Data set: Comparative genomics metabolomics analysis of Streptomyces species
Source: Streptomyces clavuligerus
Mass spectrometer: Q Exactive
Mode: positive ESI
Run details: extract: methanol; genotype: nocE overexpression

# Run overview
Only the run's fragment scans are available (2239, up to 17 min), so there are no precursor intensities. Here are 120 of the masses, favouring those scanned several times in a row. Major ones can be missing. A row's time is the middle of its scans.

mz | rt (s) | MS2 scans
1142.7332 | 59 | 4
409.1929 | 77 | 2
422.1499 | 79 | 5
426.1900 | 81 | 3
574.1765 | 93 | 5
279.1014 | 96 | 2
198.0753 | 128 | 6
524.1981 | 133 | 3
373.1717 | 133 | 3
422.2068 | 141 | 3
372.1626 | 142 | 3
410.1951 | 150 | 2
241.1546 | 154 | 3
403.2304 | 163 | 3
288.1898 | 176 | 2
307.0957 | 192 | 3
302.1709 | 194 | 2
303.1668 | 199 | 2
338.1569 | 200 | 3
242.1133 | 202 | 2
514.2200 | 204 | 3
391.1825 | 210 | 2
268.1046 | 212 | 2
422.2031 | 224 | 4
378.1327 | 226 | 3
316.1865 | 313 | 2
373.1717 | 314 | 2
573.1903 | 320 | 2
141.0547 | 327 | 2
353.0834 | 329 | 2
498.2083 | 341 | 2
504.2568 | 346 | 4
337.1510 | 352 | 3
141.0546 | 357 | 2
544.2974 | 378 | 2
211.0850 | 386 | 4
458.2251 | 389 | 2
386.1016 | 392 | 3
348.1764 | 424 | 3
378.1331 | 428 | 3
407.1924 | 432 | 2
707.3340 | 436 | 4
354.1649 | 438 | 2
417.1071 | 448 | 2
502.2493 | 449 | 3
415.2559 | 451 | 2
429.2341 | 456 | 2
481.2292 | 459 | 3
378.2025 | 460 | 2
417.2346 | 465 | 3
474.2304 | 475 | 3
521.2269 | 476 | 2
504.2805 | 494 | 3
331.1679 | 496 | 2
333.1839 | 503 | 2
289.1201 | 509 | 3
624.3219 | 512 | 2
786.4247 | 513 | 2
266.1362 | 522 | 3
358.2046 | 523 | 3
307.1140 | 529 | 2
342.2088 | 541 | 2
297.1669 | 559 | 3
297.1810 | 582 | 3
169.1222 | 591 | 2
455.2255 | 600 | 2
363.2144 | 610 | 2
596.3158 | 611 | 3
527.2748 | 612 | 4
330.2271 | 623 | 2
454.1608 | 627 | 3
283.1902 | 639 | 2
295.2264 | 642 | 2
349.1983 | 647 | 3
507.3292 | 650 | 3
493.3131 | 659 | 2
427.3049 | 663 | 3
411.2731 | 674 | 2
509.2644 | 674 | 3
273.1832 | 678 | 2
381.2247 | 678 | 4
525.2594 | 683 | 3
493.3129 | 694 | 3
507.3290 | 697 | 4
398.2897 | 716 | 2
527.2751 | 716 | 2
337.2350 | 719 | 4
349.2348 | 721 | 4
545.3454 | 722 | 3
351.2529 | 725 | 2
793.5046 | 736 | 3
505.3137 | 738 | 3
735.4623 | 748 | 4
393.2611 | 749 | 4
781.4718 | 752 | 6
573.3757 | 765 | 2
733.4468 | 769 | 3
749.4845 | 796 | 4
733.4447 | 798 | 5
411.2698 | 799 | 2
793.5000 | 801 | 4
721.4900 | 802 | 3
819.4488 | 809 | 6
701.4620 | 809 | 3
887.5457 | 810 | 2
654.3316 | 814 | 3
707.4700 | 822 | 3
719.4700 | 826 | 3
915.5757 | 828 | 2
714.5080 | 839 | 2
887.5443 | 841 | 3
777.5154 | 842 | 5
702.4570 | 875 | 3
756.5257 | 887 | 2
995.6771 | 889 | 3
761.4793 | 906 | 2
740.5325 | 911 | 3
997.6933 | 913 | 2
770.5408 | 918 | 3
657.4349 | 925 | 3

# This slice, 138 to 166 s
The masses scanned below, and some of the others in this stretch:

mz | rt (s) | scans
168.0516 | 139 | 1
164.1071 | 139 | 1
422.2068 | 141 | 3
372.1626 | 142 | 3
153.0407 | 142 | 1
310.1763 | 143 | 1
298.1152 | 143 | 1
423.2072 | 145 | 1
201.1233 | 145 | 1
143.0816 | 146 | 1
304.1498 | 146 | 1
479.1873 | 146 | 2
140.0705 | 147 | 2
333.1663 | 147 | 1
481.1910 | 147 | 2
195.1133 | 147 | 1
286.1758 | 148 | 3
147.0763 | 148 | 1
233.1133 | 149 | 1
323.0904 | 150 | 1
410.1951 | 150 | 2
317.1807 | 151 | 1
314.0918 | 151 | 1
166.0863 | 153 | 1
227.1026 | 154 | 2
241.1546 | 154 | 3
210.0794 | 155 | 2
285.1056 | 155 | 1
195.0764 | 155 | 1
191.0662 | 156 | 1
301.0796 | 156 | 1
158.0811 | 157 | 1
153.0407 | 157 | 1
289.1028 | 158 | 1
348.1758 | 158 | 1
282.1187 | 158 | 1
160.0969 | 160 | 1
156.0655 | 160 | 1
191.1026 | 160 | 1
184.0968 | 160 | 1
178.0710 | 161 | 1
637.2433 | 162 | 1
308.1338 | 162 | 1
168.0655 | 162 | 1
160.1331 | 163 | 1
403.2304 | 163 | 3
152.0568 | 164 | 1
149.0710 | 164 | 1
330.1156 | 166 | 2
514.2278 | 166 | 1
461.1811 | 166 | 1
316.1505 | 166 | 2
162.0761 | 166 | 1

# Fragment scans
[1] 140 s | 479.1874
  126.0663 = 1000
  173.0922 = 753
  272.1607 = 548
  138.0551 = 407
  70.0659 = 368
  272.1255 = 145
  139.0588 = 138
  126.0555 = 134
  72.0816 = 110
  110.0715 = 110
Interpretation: The ion is C19H31N2O12+. A better scan would help confirm this.
Peak assignments:
272.1255 C13H20O6+•
173.0922 C7H13N2O3+
138.0551 C7H8NO2+
126.0555 C6H8NO2+
72.0816 C4H10N+
70.0659 C4H8N+

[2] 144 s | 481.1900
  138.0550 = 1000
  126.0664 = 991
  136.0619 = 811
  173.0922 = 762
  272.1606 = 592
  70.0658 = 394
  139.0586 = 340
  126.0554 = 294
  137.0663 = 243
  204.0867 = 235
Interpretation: Fragments with one fitting formula: 173.0922 C7H13N2O3+, 138.0550 C7H8NO2+, 136.0619 C5H6N5+, 126.0664 C5H8N3O+, 126.0554 C6H8NO2+. Often a marker: 136.0619 (protonated adenine); isomers are possible.

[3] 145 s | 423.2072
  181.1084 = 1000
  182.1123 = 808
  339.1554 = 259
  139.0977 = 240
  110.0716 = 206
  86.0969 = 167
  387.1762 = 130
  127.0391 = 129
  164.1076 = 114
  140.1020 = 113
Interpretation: Fragments with one fitting formula: 164.1076 C10H14NO+, 139.0977 C6H11N4+, 127.0391 C6H7O3+, 110.0716 C5H8N3+, 86.0969 C5H12N+. Often a marker: 110.0716 (histidine immonium), 86.0969 (leucine or isoleucine immonium); isomers are possible.

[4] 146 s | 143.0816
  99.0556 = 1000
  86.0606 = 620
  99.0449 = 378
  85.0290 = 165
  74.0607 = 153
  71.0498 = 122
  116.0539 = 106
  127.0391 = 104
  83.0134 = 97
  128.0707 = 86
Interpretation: The ion is C6H11N2O2+.
Peak assignments:
99.0556 C4H7N2O+ loss of C2H4O
99.0449 C5H7O2+ loss of CH4N2
86.0606 C4H8NO+ loss of C2H3NO
85.0290 C4H5O2+ loss of C2H6N2
83.0134 C4H3O2+ loss of C2H8N2
74.0607 C3H8NO+ loss of C3H3NO
71.0498 C4H7O+ loss of C2H4N2O

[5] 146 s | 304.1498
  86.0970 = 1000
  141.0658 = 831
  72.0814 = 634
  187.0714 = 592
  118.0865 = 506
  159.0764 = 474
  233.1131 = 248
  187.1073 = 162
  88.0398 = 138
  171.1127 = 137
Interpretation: Likely formula C12H21N3O6 ([M+H]+, ion C12H22N3O6+).
Peak assignments:
233.1131 C9H17N2O5+ loss of C3H5NO
187.1073 C8H15N2O3+
187.0714 C7H11N2O4+
171.1127 C8H15N2O2+
159.0764 C6H11N2O3+
141.0658 C6H9N2O2+
118.0865 C5H12NO2+
88.0398 C3H6NO2+
86.0970 C5H12N+
72.0814 C4H10N+

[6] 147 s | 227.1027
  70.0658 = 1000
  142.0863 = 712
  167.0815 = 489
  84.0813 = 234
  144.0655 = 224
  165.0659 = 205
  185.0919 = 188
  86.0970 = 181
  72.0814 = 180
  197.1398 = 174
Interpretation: Likely formula C10H14N2O4 ([M+H]+, ion C10H15N2O4+). Class: Carboxylic acids and derivatives.
Peak assignments:
185.0919 C8H13N2O3+ loss of C2H2O
167.0815 C8H11N2O2+ loss of C2H4O2
165.0659 C8H9N2O2+ loss of C2H6O2
144.0655 C6H10NO3+ loss of C4H5NO
142.0863 C7H12NO2+ loss of C3H3NO2
86.0970 C5H12N+
84.0813 C5H10N+
72.0814 C4H10N+
70.0658 C4H8N+

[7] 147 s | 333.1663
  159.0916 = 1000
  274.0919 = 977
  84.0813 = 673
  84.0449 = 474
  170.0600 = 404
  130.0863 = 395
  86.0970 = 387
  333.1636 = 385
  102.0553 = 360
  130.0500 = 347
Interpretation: Precursor loses C8H13NO5 to 130.0863. Fragments with one fitting formula: 130.0863 C6H12NO2+, 130.0500 C5H8NO3+, 102.0553 C4H8NO2+, 86.0970 C5H12N+, 84.0813 C5H10N+, 84.0449 C4H6NO+. Often a marker: 86.0970 (leucine or isoleucine immonium), 84.0813 (lysine or pipecolate immonium), 84.0449 (glutamate or glutamine fragment); isomers are possible.

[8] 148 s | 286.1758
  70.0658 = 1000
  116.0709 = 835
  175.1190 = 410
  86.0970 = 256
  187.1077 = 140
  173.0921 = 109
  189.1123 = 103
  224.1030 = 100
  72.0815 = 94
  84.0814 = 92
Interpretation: Likely formula C13H23N3O4 ([M+H]+, ion C13H24N3O4+).
Peak assignments:
224.1030 C10H14N3O3+
189.1123 C9H17O4+ loss of C4H7N3
187.1077 C8H15N2O3+ loss of C5H9NO
173.0921 C7H13N2O3+
116.0709 C5H10NO2+
86.0970 C5H12N+
84.0814 C5H10N+
72.0815 C4H10N+
70.0658 C4H8N+

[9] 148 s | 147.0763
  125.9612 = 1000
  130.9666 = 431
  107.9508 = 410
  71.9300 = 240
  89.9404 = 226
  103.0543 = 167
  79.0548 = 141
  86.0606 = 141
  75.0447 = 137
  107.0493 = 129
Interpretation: Ion formula probably C5H11N2O3+. Some main peaks are unassigned, so the spectrum may be mixed.

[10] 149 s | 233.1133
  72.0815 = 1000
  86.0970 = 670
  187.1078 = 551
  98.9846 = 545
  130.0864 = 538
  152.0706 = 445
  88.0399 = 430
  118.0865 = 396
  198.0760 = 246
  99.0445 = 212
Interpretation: Likely formula C9H16N2O5 ([M+H]+, ion C9H17N2O5+).
Candidates for C9H16N2O5 [M+H]+, with the chance of each:
Aspartyl-Valine, CC(C)C(NC(=O)C(N)CC(=O)O)C(=O)O: 0.18
something else: 0.82
Peak assignments:
198.0760 C9H12NO4+ loss of H2O + NH3
187.1078 C8H15N2O3+ loss of CH2O2
152.0706 C8H10NO2+
130.0864 C6H12NO2+
118.0865 C5H12NO2+
99.0445 C5H7O2+
88.0399 C3H6NO2+
86.0970 C5H12N+
72.0815 C4H10N+

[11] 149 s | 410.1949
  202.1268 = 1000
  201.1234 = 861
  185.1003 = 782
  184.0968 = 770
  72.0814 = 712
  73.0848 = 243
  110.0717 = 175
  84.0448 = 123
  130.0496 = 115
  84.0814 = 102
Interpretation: Fragments with one fitting formula: 130.0496 C5H8NO3+, 110.0717 C5H8N3+, 84.0814 C5H10N+, 84.0448 C4H6NO+. Often a marker: 110.0717 (histidine immonium); isomers are possible.

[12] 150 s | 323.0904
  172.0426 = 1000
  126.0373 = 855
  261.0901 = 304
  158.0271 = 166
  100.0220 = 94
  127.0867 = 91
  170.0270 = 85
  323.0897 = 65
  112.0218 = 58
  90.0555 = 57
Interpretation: Tentative formulas, best first: C11H19N2O7S+, score 0.72. The first would be C11H18N2O7S as [M+H]+. If C11H19N2O7S+: assigned product ions: 261.0901 C10H17N2O4S+, 172.0426 C7H10NO2S+, 170.0270 C7H8NO2S+, 158.0271 C6H8NO2S+, 127.0867 C6H11N2O+, 126.0373 C6H8NS+, 112.0218 C5H6NS+, 100.0220 C4H6NS+, 90.0555 C3H8NO2+.

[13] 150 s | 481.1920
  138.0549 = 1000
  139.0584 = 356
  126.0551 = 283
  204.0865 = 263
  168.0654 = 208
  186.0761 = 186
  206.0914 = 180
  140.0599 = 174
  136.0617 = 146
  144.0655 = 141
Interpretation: Fragments with one fitting formula: 168.0654 C8H10NO3+, 144.0655 C6H10NO3+, 138.0549 C7H8NO2+, 136.0617 C5H6N5+, 126.0551 C6H8NO2+.

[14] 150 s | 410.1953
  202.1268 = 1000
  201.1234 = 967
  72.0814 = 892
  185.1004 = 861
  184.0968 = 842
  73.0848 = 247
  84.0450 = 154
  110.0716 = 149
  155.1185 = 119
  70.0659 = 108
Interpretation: Fragments with one fitting formula: 155.1185 C8H15N2O+, 110.0716 C5H8N3+, 84.0450 C4H6NO+. Often a marker: 84.0450 (glutamate or glutamine fragment); isomers are possible.

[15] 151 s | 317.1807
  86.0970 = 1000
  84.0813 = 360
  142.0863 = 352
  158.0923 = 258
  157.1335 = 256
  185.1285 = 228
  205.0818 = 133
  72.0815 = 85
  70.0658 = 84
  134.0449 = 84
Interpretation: Fragments with one fitting formula: 158.0923 C6H12N3O2+, 157.1335 C8H17N2O+, 142.0863 C7H12NO2+, 86.0970 C5H12N+, 84.0813 C5H10N+. Often a marker: 86.0970 (leucine or isoleucine immonium), 84.0813 (lysine or pipecolate immonium); isomers are possible.

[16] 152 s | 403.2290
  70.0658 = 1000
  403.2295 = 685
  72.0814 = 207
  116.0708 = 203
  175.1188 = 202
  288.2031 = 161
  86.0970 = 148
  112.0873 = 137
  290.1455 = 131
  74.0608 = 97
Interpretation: Ion formula probably C16H31N6O6+. A better scan would help confirm this.
Candidates for C16H30N6O6 [M+H]+, with the chance of each:
aspartylleucylarginine, CC(C)CC(NC(=O)C(N)CC(=O)O)C(=O)NC(CCCN=C(N)N)C(=O)O: 0.16
Asp-Ile-Arg, CCC(C)C(NC(=O)C(N)CC(=O)O)C(=O)NC(CCCN=C(N)N)C(=O)O: 0.05
something else: 0.79
Peak assignments:
403.2295 C16H31N6O6+ precursor
290.1455 C10H20N5O5+
288.2031 C12H26N5O3+
175.1188 C6H15N4O2+
116.0708 C5H10NO2+
112.0873 C5H10N3+
86.0970 C5H12N+
74.0608 C3H8NO+
72.0814 C4H10N+
70.0658 C4H8N+

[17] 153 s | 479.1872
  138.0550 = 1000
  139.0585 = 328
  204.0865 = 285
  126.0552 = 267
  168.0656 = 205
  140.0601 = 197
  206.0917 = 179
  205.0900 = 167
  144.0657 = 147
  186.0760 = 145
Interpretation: Likely (NAG)(NAM)-None, CC(=O)NC1C(OC2C(CO)OC(O)C(NC(C)=O)C2OC(C)C(=O)O)OC(CO)C(O)C1O or a close isomer (C19H32N2O13, [M+H-H2O]+). Class: Organooxygen compounds.
Candidates, with the chance of each:
(NAG)(NAM)-None, CC(=O)NC1C(OC2C(CO)OC(O)C(NC(C)=O)C2OC(C)C(=O)O)OC(CO)C(O)C1O as [M+H-H2O]+: 0.12
(NAG)(anNAM)-None, CC(=O)NC1C(OC2C3COC(O3)C(NC(C)=O)C2OC(C)C(=O)O)OC(CO)C(O)C1O as [M+H]+: 0.04
something else: 0.84
Peak assignments:
204.0865 C8H14NO5+
186.0760 C8H12NO4+
168.0656 C8H10NO3+
144.0657 C6H10NO3+
138.0550 C7H8NO2+
126.0552 C6H8NO2+

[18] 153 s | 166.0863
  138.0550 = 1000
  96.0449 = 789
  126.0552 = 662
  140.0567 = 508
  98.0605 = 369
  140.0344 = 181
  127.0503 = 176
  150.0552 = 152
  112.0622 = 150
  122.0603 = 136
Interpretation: The ion is C9H12NO2+.
Peak assignments:
150.0552 C8H8NO2+ loss of CH4
138.0550 C7H8NO2+ loss of C2H4
126.0552 C6H8NO2+ loss of C3H4
122.0603 C7H8NO+ loss of C2H4O
98.0605 C5H8NO+ loss of C4H4O
96.0449 C5H6NO+ loss of C4H6O

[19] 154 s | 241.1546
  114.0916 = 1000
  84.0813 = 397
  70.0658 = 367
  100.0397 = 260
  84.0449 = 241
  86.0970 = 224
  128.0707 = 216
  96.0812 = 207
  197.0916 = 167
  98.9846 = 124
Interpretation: Ion formula probably C12H21N2O3+.
Peak assignments:
197.0916 C9H13N2O3+ loss of C3H8
128.0707 C6H10NO2+
114.0916 C6H12NO+
100.0397 C4H6NO2+
96.0812 C6H10N+
86.0970 C5H12N+
84.0813 C5H10N+
84.0449 C4H6NO+
70.0658 C4H8N+

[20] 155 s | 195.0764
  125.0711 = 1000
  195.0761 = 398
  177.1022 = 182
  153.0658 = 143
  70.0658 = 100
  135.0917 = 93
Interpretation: The ion is C9H11N2O3+.
Peak assignments:
195.0761 C9H11N2O3+ precursor
153.0658 C7H9N2O2+ loss of C2H2O
125.0711 C6H9N2O+ loss of C3H2O2
70.0658 C4H8N+

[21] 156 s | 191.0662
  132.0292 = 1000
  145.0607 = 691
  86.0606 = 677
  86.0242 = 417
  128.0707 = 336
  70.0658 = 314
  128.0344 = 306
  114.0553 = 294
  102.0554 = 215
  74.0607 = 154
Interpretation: Likely formula C6H10N2O5 ([M+H]+, ion C6H11N2O5+).
Candidates for C6H10N2O5 [M+H]+, with the chance of each:
4-amino-2-(carboxymethylamino)-4-oxobutanoic acid, NC(=O)CC(NCC(=O)O)C(=O)O (in silico): 0.19
something else: 0.81
Peak assignments:
145.0607 C5H9N2O3+ loss of CH2O2
132.0292 C4H6NO4+ loss of C2H5NO
128.0344 C5H6NO3+ loss of CH5NO2
114.0553 C5H8NO2+ loss of CH3NO3
102.0554 C4H8NO2+ loss of C2H3NO3
86.0606 C4H8NO+
86.0242 C3H4NO2+
74.0607 C3H8NO+
70.0658 C4H8N+

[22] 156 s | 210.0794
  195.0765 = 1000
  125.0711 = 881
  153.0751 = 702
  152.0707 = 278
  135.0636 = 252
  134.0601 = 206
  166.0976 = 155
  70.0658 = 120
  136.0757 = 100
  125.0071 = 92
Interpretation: Ion formula probably C7H16NO4S+. A better scan would help confirm this. Some main peaks are unassigned, so the spectrum may be mixed.

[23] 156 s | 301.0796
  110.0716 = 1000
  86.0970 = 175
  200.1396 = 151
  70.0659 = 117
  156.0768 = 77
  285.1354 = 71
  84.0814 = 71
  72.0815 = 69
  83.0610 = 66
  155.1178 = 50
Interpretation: Fragments with one fitting formula: 156.0768 C6H10N3O2+, 110.0716 C5H8N3+, 86.0970 C5H12N+, 84.0814 C5H10N+. Often a marker: 110.0716 (histidine immonium), 86.0970 (leucine or isoleucine immonium); isomers are possible.

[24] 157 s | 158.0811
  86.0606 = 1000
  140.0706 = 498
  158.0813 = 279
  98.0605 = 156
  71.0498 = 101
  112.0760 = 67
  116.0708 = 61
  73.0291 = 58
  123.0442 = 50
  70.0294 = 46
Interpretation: The ion is C7H12NO3+.
Peak assignments:
158.0813 C7H12NO3+ precursor
140.0706 C7H10NO2+ loss of H2O
123.0442 C7H7O2+ loss of H2O + NH3
116.0708 C5H10NO2+ loss of C2H2O
112.0760 C6H10NO+ loss of CH2O2
98.0605 C5H8NO+ loss of C2H4O2
86.0606 C4H8NO+ loss of C3H4O2
73.0291 C3H5O2+ loss of C4H7NO
71.0498 C4H7O+ loss of C3H5NO2
70.0294 C3H4NO+ loss of C4H8O2

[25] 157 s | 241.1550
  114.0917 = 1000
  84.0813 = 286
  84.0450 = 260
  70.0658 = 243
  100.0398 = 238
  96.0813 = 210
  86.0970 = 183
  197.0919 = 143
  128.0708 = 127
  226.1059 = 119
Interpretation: Ion formula probably C12H21N2O3+.
Peak assignments:
197.0919 C9H13N2O3+ loss of C3H8
128.0708 C6H10NO2+
114.0917 C6H12NO+
100.0398 C4H6NO2+
96.0813 C6H10N+
86.0970 C5H12N+
84.0813 C5H10N+
84.0450 C4H6NO+
70.0658 C4H8N+

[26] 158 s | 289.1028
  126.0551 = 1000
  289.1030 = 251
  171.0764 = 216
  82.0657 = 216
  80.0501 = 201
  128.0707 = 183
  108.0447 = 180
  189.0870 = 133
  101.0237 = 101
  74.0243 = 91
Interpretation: Likely formula C11H16N2O7 ([M+H]+, ion C11H17N2O7+).
Peak assignments:
289.1030 C11H17N2O7+ precursor
189.0870 C7H13N2O4+
171.0764 C7H11N2O3+
128.0707 C6H10NO2+
126.0551 C6H8NO2+
108.0447 C6H6NO+
101.0237 C4H5O3+
82.0657 C5H8N+
80.0501 C5H6N+
74.0243 C2H4NO2+

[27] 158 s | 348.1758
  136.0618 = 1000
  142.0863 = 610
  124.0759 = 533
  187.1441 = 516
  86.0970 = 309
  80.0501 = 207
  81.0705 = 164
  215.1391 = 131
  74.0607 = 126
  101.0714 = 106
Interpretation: Ion formula probably C14H26N3O7+. This spectrum alone may not be enough to confirm it.
Peak assignments:
215.1391 C10H19N2O3+
187.1441 C9H19N2O2+
142.0863 C7H12NO2+
124.0759 C7H10NO+
101.0714 C4H9N2O+
86.0970 C5H12N+
81.0705 C6H9+
80.0501 C5H6N+
74.0607 C3H8NO+

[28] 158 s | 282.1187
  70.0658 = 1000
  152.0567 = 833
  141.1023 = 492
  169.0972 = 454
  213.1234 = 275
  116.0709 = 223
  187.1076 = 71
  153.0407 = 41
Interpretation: Fragments with one fitting formula: 169.0972 C8H13N2O2+, 141.1023 C7H13N2O+, 116.0709 C5H10NO2+.

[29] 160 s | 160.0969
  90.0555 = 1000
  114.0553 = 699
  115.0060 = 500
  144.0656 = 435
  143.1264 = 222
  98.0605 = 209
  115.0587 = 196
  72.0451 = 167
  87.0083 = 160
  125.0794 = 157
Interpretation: Likely formula C7H13NO3 ([M+H]+, ion C7H14NO3+).
Peak assignments:
144.0656 C6H10NO3+ loss of CH4
114.0553 C5H8NO2+ loss of C2H6O
98.0605 C5H8NO+ loss of C2H6O2
90.0555 C3H8NO2+ loss of C4H6O
87.0083 C3H3O3+ loss of C4H11N
72.0451 C3H6NO+ loss of C4H8O2

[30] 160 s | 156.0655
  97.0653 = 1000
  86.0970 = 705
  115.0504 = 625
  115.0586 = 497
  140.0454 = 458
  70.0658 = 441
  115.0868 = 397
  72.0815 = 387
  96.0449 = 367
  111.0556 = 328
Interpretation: Likely formula C7H9NO3 ([M+H]+, ion C7H10NO3+).

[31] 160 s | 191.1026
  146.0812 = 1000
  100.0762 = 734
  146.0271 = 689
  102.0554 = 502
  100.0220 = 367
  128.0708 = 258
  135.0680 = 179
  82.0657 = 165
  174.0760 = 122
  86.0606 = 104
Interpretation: The ion is C7H15N2O4+.
Peak assignments:
174.0760 C7H12NO4+ loss of NH3
146.0812 C6H12NO3+ loss of CH3NO
128.0708 C6H10NO2+ loss of CH5NO2
102.0554 C4H8NO2+ loss of C3H7NO2
100.0762 C5H10NO+ loss of C2H5NO3
86.0606 C4H8NO+
82.0657 C5H8N+

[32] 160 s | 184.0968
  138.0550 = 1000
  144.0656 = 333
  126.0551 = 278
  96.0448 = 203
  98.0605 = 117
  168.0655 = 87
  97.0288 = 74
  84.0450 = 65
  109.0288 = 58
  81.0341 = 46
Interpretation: The ion is C9H14NO3+.
Peak assignments:
168.0655 C8H10NO3+ loss of CH4
144.0656 C6H10NO3+ loss of C3H4
138.0550 C7H8NO2+ loss of C2H6O
126.0551 C6H8NO2+ loss of C3H6O
109.0288 C6H5O2+ loss of C3H9NO
98.0605 C5H8NO+ loss of C4H6O2
97.0288 C5H5O2+ loss of C4H9NO
96.0448 C5H6NO+ loss of C4H8O2
84.0450 C4H6NO+
81.0341 C5H5O+

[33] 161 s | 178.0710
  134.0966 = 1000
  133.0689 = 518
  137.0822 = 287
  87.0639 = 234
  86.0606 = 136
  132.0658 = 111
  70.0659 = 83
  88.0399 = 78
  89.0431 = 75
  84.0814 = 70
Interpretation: Likely formula C6H11NO5 ([M+H]+, ion C6H12NO5+). Some main peaks are unassigned, so the spectrum may be mixed.

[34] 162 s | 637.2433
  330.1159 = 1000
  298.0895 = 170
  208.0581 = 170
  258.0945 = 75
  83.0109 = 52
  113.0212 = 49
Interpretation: The ion is C24H42N2NaO16+. Class: Organooxygen compounds.
Peak assignments:
330.1159 C12H21NNaO8+
298.0895 C11H17NNaO7+
258.0945 C9H17NNaO6+
208.0581 C8H11NNaO4+
113.0212 C3H6NaO3+
83.0109 C2H4NaO2+

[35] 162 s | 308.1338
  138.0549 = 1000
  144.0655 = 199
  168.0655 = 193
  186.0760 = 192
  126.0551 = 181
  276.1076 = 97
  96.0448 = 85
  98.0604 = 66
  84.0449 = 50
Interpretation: Likely formula C12H21NO8 ([M+H]+, ion C12H22NO8+). Class: Organooxygen compounds.
Candidates for C12H21NO8 [M+H]+, with the chance of each:
COC1OC(CO)C(O)C(OC(C)C(=O)O)C1NC(C)=O: 0.47
something else: 0.53
Peak assignments:
276.1076 C11H18NO7+ loss of CH4O
186.0760 C8H12NO4+
168.0655 C8H10NO3+
144.0655 C6H10NO3+
138.0549 C7H8NO2+
126.0551 C6H8NO2+
98.0604 C5H8NO+
96.0448 C5H6NO+
84.0449 C4H6NO+

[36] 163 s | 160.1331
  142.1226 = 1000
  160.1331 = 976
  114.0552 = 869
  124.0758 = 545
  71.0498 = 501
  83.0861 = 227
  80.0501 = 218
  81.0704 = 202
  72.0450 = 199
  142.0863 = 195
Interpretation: The ion is C8H18NO2+.
Peak assignments:
160.1331 C8H18NO2+ precursor
142.1226 C8H16NO+ loss of H2O
83.0861 C6H11+ loss of C2H7NO2
81.0704 C6H9+
80.0501 C5H6N+
72.0450 C3H6NO+ loss of C5H12O
71.0498 C4H7O+ loss of C4H11NO

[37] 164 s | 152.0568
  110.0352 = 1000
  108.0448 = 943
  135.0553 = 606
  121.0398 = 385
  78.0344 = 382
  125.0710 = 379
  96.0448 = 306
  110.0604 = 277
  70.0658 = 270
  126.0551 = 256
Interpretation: Ion formula probably C5H6N5O+. Some main peaks are unassigned, so the spectrum may be mixed.

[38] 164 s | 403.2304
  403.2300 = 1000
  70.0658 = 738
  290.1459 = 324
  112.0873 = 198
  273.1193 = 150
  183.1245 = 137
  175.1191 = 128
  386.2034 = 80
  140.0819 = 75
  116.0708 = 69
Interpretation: Tentatively Asp-Arg-Ile, CCC(C)C(NC(=O)C(CCCN=C(N)N)NC(=O)C(N)CC(=O)O)C(=O)O or a related isomer (C16H30N6O6, [M+H]+).
Peak assignments:
403.2300 C16H31N6O6+ precursor
386.2034 C16H28N5O6+ loss of NH3
290.1459 C10H20N5O5+
273.1193 C10H17N4O5+
183.1245 C8H15N4O+
175.1191 C6H15N4O2+
140.0819 C6H10N3O+
116.0708 C5H10NO2+
112.0873 C5H10N3+
70.0658 C4H8N+

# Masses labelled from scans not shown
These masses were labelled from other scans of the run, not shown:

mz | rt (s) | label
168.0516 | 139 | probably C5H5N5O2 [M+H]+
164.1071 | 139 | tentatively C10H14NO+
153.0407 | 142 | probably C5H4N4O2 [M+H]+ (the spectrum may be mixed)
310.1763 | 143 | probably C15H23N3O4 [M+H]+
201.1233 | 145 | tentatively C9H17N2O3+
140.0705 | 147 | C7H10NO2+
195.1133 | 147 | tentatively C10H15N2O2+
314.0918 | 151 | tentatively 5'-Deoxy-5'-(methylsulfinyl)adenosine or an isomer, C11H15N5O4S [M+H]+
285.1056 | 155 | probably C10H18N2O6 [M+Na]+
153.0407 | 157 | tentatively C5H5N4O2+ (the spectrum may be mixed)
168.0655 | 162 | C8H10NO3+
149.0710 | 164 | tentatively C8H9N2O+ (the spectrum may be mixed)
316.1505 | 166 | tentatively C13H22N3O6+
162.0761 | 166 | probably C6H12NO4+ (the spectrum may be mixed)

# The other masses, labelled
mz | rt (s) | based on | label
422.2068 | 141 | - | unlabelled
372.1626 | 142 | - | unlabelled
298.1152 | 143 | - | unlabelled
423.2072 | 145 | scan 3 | unlabelled
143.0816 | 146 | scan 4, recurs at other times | C6H11N2O2+ (perhaps background, or a peak's tail)
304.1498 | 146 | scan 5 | probably C12H21N3O6 [M+H]+
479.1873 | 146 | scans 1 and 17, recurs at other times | likely (NAG)(NAM)-None or an isomer, C19H32N2O13 [M+H-H2O]+ (perhaps background, or a peak's tail)
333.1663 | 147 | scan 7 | unlabelled
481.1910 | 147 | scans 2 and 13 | unlabelled
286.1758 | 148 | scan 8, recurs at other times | probably C13H23N3O4 [M+H]+ (perhaps background, or a peak's tail)
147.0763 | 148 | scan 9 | tentatively C5H11N2O3+ (the spectrum may be mixed)
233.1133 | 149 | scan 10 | probably C9H16N2O5 [M+H]+
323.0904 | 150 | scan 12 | unlabelled
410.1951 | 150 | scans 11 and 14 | unlabelled
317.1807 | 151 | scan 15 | unlabelled
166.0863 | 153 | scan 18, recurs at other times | C9H12NO2+ (perhaps background, or a peak's tail)
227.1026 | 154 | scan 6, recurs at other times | probably C10H14N2O4 [M+H]+ (perhaps background, or a peak's tail)
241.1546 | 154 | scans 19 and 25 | tentatively C12H21N2O3+
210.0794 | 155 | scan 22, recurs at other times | tentatively C7H16NO4S+ (the spectrum may be mixed) (perhaps background, or a peak's tail)
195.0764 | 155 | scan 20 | C9H11N2O3+
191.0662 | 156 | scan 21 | probably C6H10N2O5 [M+H]+
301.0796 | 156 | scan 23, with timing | probably [M+K]+ of the molecule that gives 285.1056 (C10H18N2O6)
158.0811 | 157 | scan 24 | C7H12NO3+
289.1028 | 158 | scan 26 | probably C11H16N2O7 [M+H]+
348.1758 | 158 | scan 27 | tentatively C14H26N3O7+
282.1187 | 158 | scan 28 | unlabelled
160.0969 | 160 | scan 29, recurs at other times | probably C7H13NO3 [M+H]+ (perhaps background, or a peak's tail)
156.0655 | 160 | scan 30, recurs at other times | probably C7H9NO3 [M+H]+ (perhaps background, or a peak's tail)
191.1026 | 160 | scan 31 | C7H15N2O4+
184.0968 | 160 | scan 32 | C9H14NO3+
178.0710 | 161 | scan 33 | probably C6H11NO5 [M+H]+ (the spectrum may be mixed)
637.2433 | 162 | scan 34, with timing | probably [2M+Na]+ of the molecule that gives 308.1338 (C12H21NO8)
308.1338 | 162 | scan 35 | probably C12H21NO8 [M+H]+
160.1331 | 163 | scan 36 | C8H18NO2+
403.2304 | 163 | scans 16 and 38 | tentatively Asp-Arg-Ile or an isomer, C16H30N6O6 [M+H]+
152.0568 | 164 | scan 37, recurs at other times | tentatively C5H6N5O+ (the spectrum may be mixed) (perhaps background, or a peak's tail)
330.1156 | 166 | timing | probably [M+Na]+ of the molecule that gives 308.1338 (C12H21NO8)
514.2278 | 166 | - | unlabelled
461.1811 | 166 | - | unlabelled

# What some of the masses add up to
- At 155 s, 2 masses probably come from one molecule, C10H18N2O6: 285.1056 [M+Na]+ and 301.0796 [M+K]+.
- At 162 s, 3 masses probably come from one molecule, C12H21NO8: 308.1338 [M+H]+, 330.1156 [M+Na]+ and 637.2433 [2M+Na]+.